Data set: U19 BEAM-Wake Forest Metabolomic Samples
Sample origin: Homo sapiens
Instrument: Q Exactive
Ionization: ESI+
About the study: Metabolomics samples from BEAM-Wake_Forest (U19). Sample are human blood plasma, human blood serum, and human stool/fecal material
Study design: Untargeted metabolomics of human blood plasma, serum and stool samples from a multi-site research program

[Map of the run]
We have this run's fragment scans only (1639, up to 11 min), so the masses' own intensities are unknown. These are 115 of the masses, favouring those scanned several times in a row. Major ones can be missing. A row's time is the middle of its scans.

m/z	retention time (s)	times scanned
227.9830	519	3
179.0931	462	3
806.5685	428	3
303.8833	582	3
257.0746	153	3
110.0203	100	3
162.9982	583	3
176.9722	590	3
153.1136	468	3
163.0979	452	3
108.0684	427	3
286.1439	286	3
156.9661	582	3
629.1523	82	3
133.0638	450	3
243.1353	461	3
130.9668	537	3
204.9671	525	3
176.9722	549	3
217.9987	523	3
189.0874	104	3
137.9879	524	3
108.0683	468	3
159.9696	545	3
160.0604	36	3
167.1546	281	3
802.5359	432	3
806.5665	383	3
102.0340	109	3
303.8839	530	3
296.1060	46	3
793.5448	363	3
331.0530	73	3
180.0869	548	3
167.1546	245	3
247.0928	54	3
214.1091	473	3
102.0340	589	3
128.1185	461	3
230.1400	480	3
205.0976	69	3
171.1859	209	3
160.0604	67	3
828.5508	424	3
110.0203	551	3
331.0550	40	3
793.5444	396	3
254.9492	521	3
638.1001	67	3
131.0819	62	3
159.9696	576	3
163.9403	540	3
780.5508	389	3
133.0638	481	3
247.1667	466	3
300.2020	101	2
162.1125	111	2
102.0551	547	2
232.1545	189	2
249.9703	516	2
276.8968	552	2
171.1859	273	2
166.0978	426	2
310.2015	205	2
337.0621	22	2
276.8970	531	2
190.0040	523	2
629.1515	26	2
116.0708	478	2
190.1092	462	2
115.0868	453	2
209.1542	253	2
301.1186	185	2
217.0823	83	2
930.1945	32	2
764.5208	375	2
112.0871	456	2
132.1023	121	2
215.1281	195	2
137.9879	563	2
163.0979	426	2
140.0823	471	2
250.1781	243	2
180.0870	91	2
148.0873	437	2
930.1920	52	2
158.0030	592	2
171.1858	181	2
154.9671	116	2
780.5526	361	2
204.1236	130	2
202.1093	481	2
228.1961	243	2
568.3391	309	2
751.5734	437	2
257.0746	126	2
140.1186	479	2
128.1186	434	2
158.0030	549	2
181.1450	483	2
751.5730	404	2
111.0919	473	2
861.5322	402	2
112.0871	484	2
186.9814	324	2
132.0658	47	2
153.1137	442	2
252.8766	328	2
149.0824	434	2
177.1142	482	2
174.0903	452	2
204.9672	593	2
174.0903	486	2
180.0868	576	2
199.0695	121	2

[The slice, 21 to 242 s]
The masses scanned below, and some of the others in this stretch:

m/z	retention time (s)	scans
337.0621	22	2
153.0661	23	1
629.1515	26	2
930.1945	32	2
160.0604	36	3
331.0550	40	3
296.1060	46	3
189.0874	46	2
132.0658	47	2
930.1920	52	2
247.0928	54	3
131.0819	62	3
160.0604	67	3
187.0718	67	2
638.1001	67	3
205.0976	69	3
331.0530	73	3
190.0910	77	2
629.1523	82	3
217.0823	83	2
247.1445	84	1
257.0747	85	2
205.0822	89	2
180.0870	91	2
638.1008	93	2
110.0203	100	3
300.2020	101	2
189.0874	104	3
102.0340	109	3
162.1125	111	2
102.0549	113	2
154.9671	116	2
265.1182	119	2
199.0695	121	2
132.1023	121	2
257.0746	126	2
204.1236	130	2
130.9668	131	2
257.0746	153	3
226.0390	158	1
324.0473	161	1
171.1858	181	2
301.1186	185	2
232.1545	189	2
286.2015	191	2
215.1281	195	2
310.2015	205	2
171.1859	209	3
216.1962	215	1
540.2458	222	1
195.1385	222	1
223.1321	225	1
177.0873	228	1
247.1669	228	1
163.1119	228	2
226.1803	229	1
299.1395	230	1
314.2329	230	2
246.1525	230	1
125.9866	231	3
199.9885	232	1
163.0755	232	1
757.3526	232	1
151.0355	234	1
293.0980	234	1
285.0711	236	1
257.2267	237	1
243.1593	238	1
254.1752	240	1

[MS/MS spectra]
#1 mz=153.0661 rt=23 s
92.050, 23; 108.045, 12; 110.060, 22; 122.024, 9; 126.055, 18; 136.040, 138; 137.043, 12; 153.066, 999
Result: C7H8N2O2, seen as [M+H]+; assigned to N1-Methyl-2-pyridone-5-carboxamide, Cn1cc(C(N)=O)ccc1=O. Likely class: Pyridines and derivatives.
Assigned peaks:
- m/z 153.066 C7H9N2O2+ precursor
- m/z 136.040 C7H6NO2+ (NH3 lost)
- m/z 126.055 C6H8NO2+ (HCN lost)
- m/z 122.024 C6H4NO2+ (CH5N lost)
- m/z 110.060 C6H8NO+ (HNCO lost)
- m/z 108.045 C6H6NO+ (CH3NO lost)
- m/z 92.050 C6H6N+ (CH3NO2 lost)
Ranked candidates for C7H8N2O2 [M+H]+:
- N1-Methyl-2-pyridone-5-carboxamide, Cn1cc(C(N)=O)ccc1=O 95%
- none of these 5%

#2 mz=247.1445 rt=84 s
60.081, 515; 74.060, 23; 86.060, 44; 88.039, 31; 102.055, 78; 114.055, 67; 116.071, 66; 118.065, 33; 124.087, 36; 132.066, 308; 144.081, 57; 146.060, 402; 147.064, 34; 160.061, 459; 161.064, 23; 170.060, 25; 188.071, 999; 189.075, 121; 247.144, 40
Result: Ion formula C14H19N2O2+; adduct and structure open. Likely class: Carboxylic acids and derivatives.
Assigned peaks:
- m/z 247.144 C14H19N2O2+ precursor
- m/z 188.071 C11H10NO2+ (C3H9N lost)
- m/z 146.060 C9H8NO+ (C5H11NO lost)
- m/z 144.081 C10H10N+ (C4H9NO2 lost)
- m/z 116.071 C5H10NO2+ (C9H9N lost)
- m/z 114.055 C5H8NO2+ (C9H11N lost)
- m/z 102.055 C4H8NO2+ (C10H11N lost)
- m/z 86.060 C4H8NO+ (C10H11NO lost)
- m/z 60.081 C3H10N+ (C11H9NO2 lost)

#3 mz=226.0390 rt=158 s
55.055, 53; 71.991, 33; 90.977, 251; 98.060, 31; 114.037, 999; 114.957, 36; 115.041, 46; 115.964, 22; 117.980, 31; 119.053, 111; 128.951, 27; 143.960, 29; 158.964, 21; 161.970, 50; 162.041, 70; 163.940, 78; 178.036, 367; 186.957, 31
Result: C7H16NOS3+; most likely C7H15NOS3 as [M+H]+. No structure assigned.
Assigned peaks:
- m/z 178.036 C6H12NOS2+ (CH4S lost)
- m/z 162.041 C6H12NS2+ (CH4OS lost)
- m/z 119.053 C5H11OS+ (C2H5NS2 lost)
- m/z 114.037 C5H8NS+
- m/z 55.055 C4H7+ (C3H9NOS3 lost)
Ranked candidates for C7H15NOS3 [M+H]+:
- methyl N-(4-methylsulfinylbutyl)carbamodithioate, CSC(=S)NCCCCS(C)=O 33%
- none of these 67%

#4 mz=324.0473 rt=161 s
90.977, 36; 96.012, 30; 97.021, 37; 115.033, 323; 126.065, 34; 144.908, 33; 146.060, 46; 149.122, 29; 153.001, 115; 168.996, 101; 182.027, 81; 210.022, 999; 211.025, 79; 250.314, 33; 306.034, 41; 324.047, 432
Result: C13H14N3O3S2+; most likely C13H13N3O3S2 as [M+H]+. No structure assigned.
Assigned peaks:
- m/z 324.047 C13H14N3O3S2+ precursor
- m/z 210.022 C9H8NO3S+ (C4H6N2S lost)
- m/z 182.027 C8H8NO2S+ (C5H6N2OS lost)
- m/z 168.996 C7H5O3S+ (C6H9N3S lost)
- m/z 153.001 C7H5O2S+ (C6H9N3OS lost)
- m/z 146.060 C9H8NO+ (C4H6N2O2S2 lost)
- m/z 115.033 C4H7N2S+

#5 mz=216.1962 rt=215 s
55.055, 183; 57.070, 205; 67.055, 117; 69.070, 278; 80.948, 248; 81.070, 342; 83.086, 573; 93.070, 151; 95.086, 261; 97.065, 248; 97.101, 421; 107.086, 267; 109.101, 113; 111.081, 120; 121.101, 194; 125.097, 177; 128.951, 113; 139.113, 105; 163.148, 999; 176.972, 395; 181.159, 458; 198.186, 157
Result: Ion formula C12H26NO2+; adduct and structure open.
Assigned peaks:
- m/z 198.186 C12H24NO+ (H2O lost)
- m/z 181.159 C12H21O+ (H2O + NH3 lost)
- m/z 163.148 C12H19+ (2 H2O + NH3 lost)
- m/z 139.113 C9H15O+
- m/z 121.101 C9H13+
- m/z 111.081 C7H11O+
- m/z 109.101 C8H13+
- m/z 107.086 C8H11+
- m/z 97.101 C7H13+ (C5H13NO2 lost)
- m/z 97.065 C6H9O+
- m/z 95.086 C7H11+
- m/z 93.070 C7H9+
- m/z 83.086 C6H11+ (C6H15NO2 lost)
- m/z 81.070 C6H9+
- m/z 69.070 C5H9+ (C7H17NO2 lost)
- m/z 67.055 C5H7+
- m/z 57.070 C4H9+ (C8H17NO2 lost)
- m/z 55.055 C4H7+ (C8H19NO2 lost)

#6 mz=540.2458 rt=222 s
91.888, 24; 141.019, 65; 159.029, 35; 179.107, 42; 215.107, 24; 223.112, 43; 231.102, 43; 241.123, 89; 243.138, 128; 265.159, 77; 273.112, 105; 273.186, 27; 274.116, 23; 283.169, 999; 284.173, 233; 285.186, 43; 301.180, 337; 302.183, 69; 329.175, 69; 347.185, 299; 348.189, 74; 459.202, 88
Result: Ion formula probably C26H38NO11+.
Assigned peaks:
- m/z 459.202 C25H31O8+
- m/z 347.185 C20H27O5+ (C6H11NO6 lost)
- m/z 329.175 C20H25O4+
- m/z 301.180 C19H25O3+
- m/z 285.186 C19H25O2+
- m/z 283.169 C19H23O2+
- m/z 273.112 C16H17O4+
- m/z 265.159 C19H21O+
- m/z 243.138 C16H19O2+
- m/z 241.123 C16H17O2+
- m/z 231.102 C14H15O3+
- m/z 223.112 C16H15O+
- m/z 179.107 C11H15O2+
- m/z 141.019 C6H5O4+

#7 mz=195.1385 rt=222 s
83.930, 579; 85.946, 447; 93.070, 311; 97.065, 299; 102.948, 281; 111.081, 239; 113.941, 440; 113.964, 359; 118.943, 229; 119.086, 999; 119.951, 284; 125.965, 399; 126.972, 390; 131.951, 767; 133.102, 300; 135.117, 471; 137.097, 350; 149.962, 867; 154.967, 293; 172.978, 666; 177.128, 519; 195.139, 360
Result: Ion formula probably C12H19O2+. Some main peaks are unassigned, so the spectrum may be mixed.

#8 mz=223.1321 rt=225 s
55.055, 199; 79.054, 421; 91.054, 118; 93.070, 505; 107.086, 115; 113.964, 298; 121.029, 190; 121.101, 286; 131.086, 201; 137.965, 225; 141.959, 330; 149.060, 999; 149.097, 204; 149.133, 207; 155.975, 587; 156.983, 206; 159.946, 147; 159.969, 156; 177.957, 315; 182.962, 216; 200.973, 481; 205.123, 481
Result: Ion formula probably C13H19O3+.
Assigned peaks:
- m/z 205.123 C13H17O2+ (H2O lost)
- m/z 149.133 C11H17+ (C2H2O3 lost)
- m/z 149.097 C10H13O+ (C3H6O2 lost)
- m/z 149.060 C9H9O2+ (C4H10O lost)
- m/z 131.086 C10H11+ (C3H8O3 lost)
- m/z 121.101 C9H13+ (C4H6O3 lost)
- m/z 121.029 C7H5O2+ (C6H14O lost)
- m/z 107.086 C8H11+ (C5H8O3 lost)
- m/z 93.070 C7H9+ (C6H10O3 lost)
- m/z 91.054 C7H7+ (C6H12O3 lost)
- m/z 79.054 C6H7+ (C7H12O3 lost)
- m/z 55.055 C4H7+ (C9H12O3 lost)

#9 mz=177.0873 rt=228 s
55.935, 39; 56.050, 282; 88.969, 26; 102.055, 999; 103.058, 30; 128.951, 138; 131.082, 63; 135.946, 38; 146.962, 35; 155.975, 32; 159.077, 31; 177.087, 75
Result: [M+H]+ of C6H12N2O4, probably Ethylenediaminediacetic acid, O=C(O)CNCCNCC(=O)O. Likely class: Carboxylic acids and derivatives.
Assigned peaks:
- m/z 177.087 C6H13N2O4+ precursor
- m/z 131.082 C5H11N2O2+ (CH2O2 lost)
- m/z 102.055 C4H8NO2+ (*CCNCC(=O)O)
- m/z 56.050 C3H6N+ (C3H7NO4 lost)
Ranked candidates for C6H12N2O4 [M+H]+:
- Ethylenediaminediacetic acid, O=C(O)CNCCNCC(=O)O 71%
- 2-[2-aminoethyl(carboxymethyl)amino]acetic acid, NCCN(CC(=O)O)CC(=O)O 11%
- none of these 18%

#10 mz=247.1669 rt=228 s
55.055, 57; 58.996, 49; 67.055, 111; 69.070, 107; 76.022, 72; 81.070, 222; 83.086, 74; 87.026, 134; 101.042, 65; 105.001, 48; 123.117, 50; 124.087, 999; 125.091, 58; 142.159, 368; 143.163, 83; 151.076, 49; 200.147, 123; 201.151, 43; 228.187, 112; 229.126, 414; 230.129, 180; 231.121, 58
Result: Ion formula probably C12H19N6+. This scan alone may not settle the call.
Assigned peaks:
- m/z 124.087 C6H10N3+ (C6H9N3 lost)
- m/z 83.086 C6H11+ (C6H8N6 lost)
- m/z 81.070 C6H9+ (C6H10N6 lost)
- m/z 69.070 C5H9+ (C7H10N6 lost)
- m/z 67.055 C5H7+ (C7H12N6 lost)
- m/z 55.055 C4H7+ (C8H12N6 lost)

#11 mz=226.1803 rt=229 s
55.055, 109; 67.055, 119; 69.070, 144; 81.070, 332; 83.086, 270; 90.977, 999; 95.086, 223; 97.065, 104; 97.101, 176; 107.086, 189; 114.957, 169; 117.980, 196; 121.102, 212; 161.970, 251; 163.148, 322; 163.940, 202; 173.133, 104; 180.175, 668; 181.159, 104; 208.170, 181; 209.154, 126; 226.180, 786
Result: Ion formula probably C13H24NO2+.
Assigned peaks:
- m/z 226.180 C13H24NO2+ precursor
- m/z 209.154 C13H21O2+ (NH3 lost)
- m/z 208.170 C13H22NO+ (H2O lost)
- m/z 181.159 C12H21O+ (CH3NO lost)
- m/z 180.175 C12H22N+ (CH2O2 lost)
- m/z 173.133 C13H17+ (2 H2O + NH3 lost)
- m/z 163.148 C12H19+ (CH5NO2 lost)
- m/z 121.102 C9H13+ (C4H11NO2 lost)
- m/z 107.086 C8H11+ (C5H13NO2 lost)
- m/z 97.101 C7H13+ (C6H11NO2 lost)
- m/z 97.065 C6H9O+ (C7H15NO lost)
- m/z 95.086 C7H11+ (C6H13NO2 lost)
- m/z 83.086 C6H11+ (C7H13NO2 lost)
- m/z 81.070 C6H9+ (C7H15NO2 lost)
- m/z 69.070 C5H9+ (C8H15NO2 lost)
- m/z 67.055 C5H7+ (C8H17NO2 lost)
- m/z 55.055 C4H7+ (C9H17NO2 lost)

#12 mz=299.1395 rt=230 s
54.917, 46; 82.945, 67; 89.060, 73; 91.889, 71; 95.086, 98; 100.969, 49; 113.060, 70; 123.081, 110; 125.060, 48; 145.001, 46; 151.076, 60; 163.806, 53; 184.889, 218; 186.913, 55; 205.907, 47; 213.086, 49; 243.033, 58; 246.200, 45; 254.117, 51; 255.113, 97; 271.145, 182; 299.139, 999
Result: C17H19N2O3+; most likely C17H18N2O3 as [M+H]+. No structure assigned. This scan alone may not settle the call.
Assigned peaks:
- m/z 299.139 C17H19N2O3+ precursor
- m/z 271.145 C16H19N2O2+ (CO lost)
- m/z 255.113 C15H15N2O2+ (C2H4O lost)
- m/z 254.117 C16H16NO2+ (CH3NO lost)
- m/z 151.076 C9H11O2+ (C8H8N2O lost)
- m/z 125.060 C7H9O2+ (C10H10N2O lost)
- m/z 123.081 C8H11O+ (C9H8N2O2 lost)
- m/z 113.060 C6H9O2+ (C11H10N2O lost)
- m/z 95.086 C7H11+

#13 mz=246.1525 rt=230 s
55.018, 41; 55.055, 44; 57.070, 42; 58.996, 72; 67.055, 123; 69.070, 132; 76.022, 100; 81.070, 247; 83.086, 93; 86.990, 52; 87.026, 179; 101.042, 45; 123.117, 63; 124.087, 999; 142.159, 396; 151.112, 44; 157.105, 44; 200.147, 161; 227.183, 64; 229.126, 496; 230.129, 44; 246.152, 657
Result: Ion formula C12H24NO2S+; adduct and structure open. Likely class: Carboxylic acids and derivatives.
Assigned peaks:
- m/z 246.152 C12H24NO2S+ precursor
- m/z 229.126 C12H21O2S+ (NH3 lost)
- m/z 200.147 C11H22NS+ (CH2O2 lost)
- m/z 157.105 C9H17S+ (C3H7NO2 lost)
- m/z 151.112 C10H15O+
- m/z 142.159 C9H20N+ (C3H4O2S lost)
- m/z 123.117 C9H15+ (C3H9NO2S lost)
- m/z 101.042 C5H9S+ (C7H15NO2 lost)
- m/z 87.026 C4H7S+ (C8H17NO2 lost)
- m/z 86.990 C3H3OS+ (C9H21NO lost)
- m/z 83.086 C6H11+ (C6H13NO2S lost)
- m/z 81.070 C6H9+ (C6H15NO2S lost)
- m/z 76.022 C2H6NS+ (C10H18O2 lost)
- m/z 69.070 C5H9+ (C7H15NO2S lost)
- m/z 67.055 C5H7+ (C7H17NO2S lost)
- m/z 58.996 C2H3S+ (C10H21NO2 lost)
- m/z 57.070 C4H9+ (C8H15NO2S lost)
- m/z 55.055 C4H7+ (C8H17NO2S lost)
- m/z 55.018 C3H3O+ (C9H21NOS lost)

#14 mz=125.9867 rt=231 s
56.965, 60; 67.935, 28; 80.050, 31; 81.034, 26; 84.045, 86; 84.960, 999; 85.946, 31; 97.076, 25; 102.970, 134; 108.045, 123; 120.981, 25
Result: Probably not a sample metabolite as such: calcium adduct ion, CaC3H4NO2+.

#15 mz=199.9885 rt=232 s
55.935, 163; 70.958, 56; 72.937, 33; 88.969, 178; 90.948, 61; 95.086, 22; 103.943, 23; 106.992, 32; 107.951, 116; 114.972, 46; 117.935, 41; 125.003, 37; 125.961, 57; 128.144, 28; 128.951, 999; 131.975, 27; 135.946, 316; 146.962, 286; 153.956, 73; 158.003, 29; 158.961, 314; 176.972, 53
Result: Reads as inorganic or metal-containing ion.

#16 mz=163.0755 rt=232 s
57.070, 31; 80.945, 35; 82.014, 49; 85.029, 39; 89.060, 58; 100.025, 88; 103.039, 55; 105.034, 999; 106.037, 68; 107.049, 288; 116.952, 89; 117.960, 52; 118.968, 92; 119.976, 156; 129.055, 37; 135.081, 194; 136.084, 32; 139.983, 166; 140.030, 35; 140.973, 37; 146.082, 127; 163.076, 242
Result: C10H11O2+; most likely C10H10O2 as [M+H]+. No structure assigned. This scan alone may not settle the call.
Assigned peaks:
- m/z 163.076 C10H11O2+ precursor
- m/z 135.081 C9H11O+ (CO lost)
- m/z 107.049 C7H7O+ (C3H4O lost)
- m/z 105.034 C7H5O+ (C3H6O lost)
Ranked candidates for C10H10O2 [M+H]+:
- Benzoylacetone, CC(=O)CC(=O)c1ccccc1 20%
- Allyl benzoate, C=CCOC(=O)c1ccccc1 11%
- 6-prop-2-ynoxycyclohexa-1,3-diene-1-carbaldehyde, C#CCOC1CC=CC=C1C=O 5%
- none of these 64%

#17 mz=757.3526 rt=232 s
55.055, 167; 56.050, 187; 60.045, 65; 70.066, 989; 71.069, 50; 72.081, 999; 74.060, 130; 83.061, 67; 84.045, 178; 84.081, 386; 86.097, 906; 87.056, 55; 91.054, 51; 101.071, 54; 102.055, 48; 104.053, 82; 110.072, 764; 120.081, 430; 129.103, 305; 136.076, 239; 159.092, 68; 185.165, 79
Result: Low-mass fragments fit 159.092 C10H11N2+, 136.076 C8H10NO+, 129.103 C6H13N2O+, 120.081 C8H10N+, 110.072 C5H8N3+, 101.071 C4H9N2O+, 91.054 C7H7+, 87.056 C3H7N2O+, 86.097 C5H12N+, 84.081 C5H10N+, 84.045 C4H6NO+, 83.061 C4H7N2+, 74.060 C3H8NO+, 72.081 C4H10N+, 70.066 C4H8N+, 60.045 C2H6NO+, 56.050 C3H6N+, 55.055 C4H7+. Formula: undetermined. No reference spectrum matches.

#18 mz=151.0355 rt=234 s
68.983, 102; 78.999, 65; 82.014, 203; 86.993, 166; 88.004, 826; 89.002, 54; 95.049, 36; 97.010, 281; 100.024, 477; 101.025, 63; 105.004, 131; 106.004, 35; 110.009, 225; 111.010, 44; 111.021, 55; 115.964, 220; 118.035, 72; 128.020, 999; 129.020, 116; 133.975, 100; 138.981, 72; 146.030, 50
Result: Probably not a sample metabolite as such: magnesium adduct ion, MgC5H7N2O2+. This scan alone may not settle the call.

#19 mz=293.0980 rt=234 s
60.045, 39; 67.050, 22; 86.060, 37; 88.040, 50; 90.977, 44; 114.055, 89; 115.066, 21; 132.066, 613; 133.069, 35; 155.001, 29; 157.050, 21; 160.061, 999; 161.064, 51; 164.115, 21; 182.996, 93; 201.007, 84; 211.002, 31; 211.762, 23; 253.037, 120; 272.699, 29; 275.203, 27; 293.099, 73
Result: [M+H]+ of C10H16N2O8, probably EDTA, O=C(O)CN(CCN(CC(=O)O)CC(=O)O)CC(=O)O. Likely class: Carboxylic acids and derivatives.
Assigned peaks:
- m/z 293.099 C10H17N2O8+ precursor
- m/z 160.061 C6H10NO4+ (*CCN(CC(=O)O)CC(=O)O)
- m/z 132.066 C5H10NO3+ (C5H7NO5 lost)
- m/z 114.055 C5H8NO2+ (C5H9NO6 lost)
- m/z 88.040 C3H6NO2+
Ranked candidates for C10H16N2O8 [M+H]+:
- EDTA, O=C(O)CN(CCN(CC(=O)O)CC(=O)O)CC(=O)O 89%
- none of these 11%

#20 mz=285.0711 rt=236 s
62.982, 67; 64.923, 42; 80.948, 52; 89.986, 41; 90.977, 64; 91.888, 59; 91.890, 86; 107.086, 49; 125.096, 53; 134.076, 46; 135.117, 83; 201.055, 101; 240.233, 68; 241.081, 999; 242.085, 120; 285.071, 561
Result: Neutral losses: CO2 to 241.081. Candidate ion formulas, none certain: C14H18ClO2S+ 0.11. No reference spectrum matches.

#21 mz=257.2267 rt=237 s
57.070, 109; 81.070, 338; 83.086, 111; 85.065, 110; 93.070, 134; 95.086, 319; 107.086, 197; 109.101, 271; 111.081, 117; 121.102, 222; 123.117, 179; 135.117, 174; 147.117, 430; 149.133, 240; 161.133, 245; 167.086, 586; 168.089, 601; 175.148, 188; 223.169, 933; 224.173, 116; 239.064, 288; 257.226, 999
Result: Ion formula probably C19H29+.
Assigned peaks:
- m/z 257.226 C19H29+ precursor
- m/z 175.148 C13H19+ (C6H10 lost)
- m/z 161.133 C12H17+ (C7H12 lost)
- m/z 149.133 C11H17+ (C8H12 lost)
- m/z 147.117 C11H15+ (C8H14 lost)
- m/z 135.117 C10H15+ (C9H14 lost)
- m/z 123.117 C9H15+ (C10H14 lost)
- m/z 121.102 C9H13+ (C10H16 lost)
- m/z 109.101 C8H13+ (C11H16 lost)
- m/z 107.086 C8H11+ (C11H18 lost)
- m/z 95.086 C7H11+ (C12H18 lost)
- m/z 93.070 C7H9+ (C12H20 lost)
- m/z 83.086 C6H11+ (C13H18 lost)
- m/z 81.070 C6H9+ (C13H20 lost)
- m/z 57.070 C4H9+
Ranked candidates:
- Androstenol, CC12C=CCC1C1CCC3CC(O)CCC3(C)C1CC2 as [M+H-H2O]+ 13%
- Androstane-3,17-diol, CC12CCC3C(CCC4CC(O)CCC43C)C1CCC2O as [M+H-2H2O]+ 11%
- CC12CCC3C(CCC4(O)CCCCC34C)C1CCC2O as [M+H-2H2O]+ 4%
- CC12CCCCC1=CCC1C2CCC2(C)C(O)CCC12 as [M+H-H2O]+ 4%
- none of these 68%

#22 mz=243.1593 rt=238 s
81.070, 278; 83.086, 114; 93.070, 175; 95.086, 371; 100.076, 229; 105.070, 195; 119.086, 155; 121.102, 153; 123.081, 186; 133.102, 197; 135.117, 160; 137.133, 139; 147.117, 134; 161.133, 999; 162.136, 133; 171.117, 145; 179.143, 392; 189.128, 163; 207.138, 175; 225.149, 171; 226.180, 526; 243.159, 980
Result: C13H23O4+; most likely C13H22O4 as [M+H]+. No structure assigned. Likely class: Fatty Acyls.
Assigned peaks:
- m/z 243.159 C13H23O4+ precursor
- m/z 225.149 C13H21O3+ (H2O lost)
- m/z 207.138 C13H19O2+ (2 H2O lost)
- m/z 189.128 C13H17O+ (3 H2O lost)
- m/z 179.143 C12H19O+ (CH2O2 + H2O lost)
- m/z 171.117 C13H15+
- m/z 161.133 C12H17+
- m/z 147.117 C11H15+
- m/z 137.133 C10H17+ (C3H6O4 lost)
- m/z 135.117 C10H15+ (C3H8O4 lost)
- m/z 133.102 C10H13+
- m/z 123.081 C8H11O+ (C5H12O3 lost)
- m/z 121.102 C9H13+ (C4H10O4 lost)
- m/z 119.086 C9H11+
- m/z 105.070 C8H9+
- m/z 95.086 C7H11+ (C6H12O4 lost)
- m/z 93.070 C7H9+ (C6H14O4 lost)
- m/z 83.086 C6H11+ (C7H12O4 lost)
- m/z 81.070 C6H9+ (C7H14O4 lost)

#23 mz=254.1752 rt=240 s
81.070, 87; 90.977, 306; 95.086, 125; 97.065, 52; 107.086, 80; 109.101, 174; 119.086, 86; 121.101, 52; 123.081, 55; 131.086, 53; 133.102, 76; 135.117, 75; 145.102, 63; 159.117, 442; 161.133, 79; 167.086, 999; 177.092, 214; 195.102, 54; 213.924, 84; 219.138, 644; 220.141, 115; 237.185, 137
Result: C14H24NO3+; most likely C14H20O3 as [M+NH4]+. No structure assigned.
Assigned peaks:
- m/z 219.138 C14H19O2+ (H2O + NH3 lost)
- m/z 195.102 C11H15O3+ (C3H9N lost)
- m/z 177.092 C11H13O2+
- m/z 161.133 C12H17+ (C2H7NO3 lost)
- m/z 159.117 C12H15+
- m/z 145.102 C11H13+
- m/z 135.117 C10H15+ (C4H9NO3 lost)
- m/z 133.102 C10H13+ (C4H11NO3 lost)
- m/z 131.086 C10H11+
- m/z 123.081 C8H11O+ (C6H13NO2 lost)
- m/z 121.101 C9H13+ (C5H11NO3 lost)
- m/z 119.086 C9H11+ (C5H13NO3 lost)
- m/z 109.101 C8H13+ (C6H11NO3 lost)
- m/z 107.086 C8H11+ (C6H13NO3 lost)
- m/z 97.065 C6H9O+ (C8H15NO2 lost)
- m/z 95.086 C7H11+ (C7H13NO3 lost)
- m/z 81.070 C6H9+ (C8H15NO3 lost)

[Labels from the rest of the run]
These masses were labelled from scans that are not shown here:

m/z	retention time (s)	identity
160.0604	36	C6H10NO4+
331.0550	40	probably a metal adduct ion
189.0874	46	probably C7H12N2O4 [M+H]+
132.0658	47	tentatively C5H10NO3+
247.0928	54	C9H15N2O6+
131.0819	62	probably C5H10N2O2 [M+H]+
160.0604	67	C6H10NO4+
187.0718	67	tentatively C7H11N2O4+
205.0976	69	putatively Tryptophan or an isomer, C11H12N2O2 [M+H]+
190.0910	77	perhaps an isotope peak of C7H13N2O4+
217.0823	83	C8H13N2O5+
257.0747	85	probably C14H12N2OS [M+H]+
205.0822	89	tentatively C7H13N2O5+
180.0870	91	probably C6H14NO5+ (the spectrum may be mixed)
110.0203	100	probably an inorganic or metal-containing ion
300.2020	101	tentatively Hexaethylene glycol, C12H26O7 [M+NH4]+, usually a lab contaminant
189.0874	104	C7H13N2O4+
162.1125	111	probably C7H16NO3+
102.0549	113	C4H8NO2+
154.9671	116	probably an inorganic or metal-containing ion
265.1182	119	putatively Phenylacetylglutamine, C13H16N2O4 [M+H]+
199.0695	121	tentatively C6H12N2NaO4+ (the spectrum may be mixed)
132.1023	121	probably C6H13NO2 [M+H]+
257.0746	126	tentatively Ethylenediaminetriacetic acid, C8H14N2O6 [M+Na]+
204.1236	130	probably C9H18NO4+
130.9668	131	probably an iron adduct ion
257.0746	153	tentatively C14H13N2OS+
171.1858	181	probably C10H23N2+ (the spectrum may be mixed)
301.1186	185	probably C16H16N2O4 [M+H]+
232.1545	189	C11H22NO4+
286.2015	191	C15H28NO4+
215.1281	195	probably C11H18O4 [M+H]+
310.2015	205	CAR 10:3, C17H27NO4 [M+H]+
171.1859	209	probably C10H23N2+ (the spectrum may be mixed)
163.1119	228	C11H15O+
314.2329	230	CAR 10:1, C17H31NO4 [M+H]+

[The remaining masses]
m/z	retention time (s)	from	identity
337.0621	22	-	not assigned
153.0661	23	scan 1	N1-Methyl-2-pyridone-5-carboxamide, C7H8N2O2 [M+H]+
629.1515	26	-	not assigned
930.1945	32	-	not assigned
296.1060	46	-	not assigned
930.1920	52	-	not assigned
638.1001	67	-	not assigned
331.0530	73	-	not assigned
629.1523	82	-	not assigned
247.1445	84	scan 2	C14H19N2O2+
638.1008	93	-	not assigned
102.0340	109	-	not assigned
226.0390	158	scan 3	probably C7H15NOS3 [M+H]+
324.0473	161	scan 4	probably C13H13N3O3S2 [M+H]+
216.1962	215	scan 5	C12H26NO2+
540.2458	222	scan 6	tentatively C26H38NO11+
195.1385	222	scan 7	tentatively C12H19O2+ (the spectrum may be mixed)
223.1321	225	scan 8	tentatively C13H19O3+
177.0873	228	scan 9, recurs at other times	likely Ethylenediaminediacetic acid, C6H12N2O4 [M+H]+ (perhaps background, or a peak's tail)
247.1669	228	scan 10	tentatively C12H19N6+
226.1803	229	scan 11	tentatively C13H24NO2+
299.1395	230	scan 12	probably C17H18N2O3 [M+H]+
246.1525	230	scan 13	C12H24NO2S+
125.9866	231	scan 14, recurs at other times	probably a calcium adduct ion (perhaps background, or a peak's tail)
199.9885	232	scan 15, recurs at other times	probably an inorganic or metal-containing ion (perhaps background, or a peak's tail)
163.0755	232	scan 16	probably C10H10O2 [M+H]+
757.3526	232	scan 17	not assigned
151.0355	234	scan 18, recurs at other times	probably a magnesium adduct ion (perhaps background, or a peak's tail)
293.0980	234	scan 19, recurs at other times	likely EDTA, C10H16N2O8 [M+H]+, usually a lab contaminant (perhaps background, or a peak's tail)
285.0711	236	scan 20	not assigned
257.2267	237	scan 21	tentatively C19H29+
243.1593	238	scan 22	probably C13H22O4 [M+H]+
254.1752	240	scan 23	probably C14H20O3 [M+NH4]+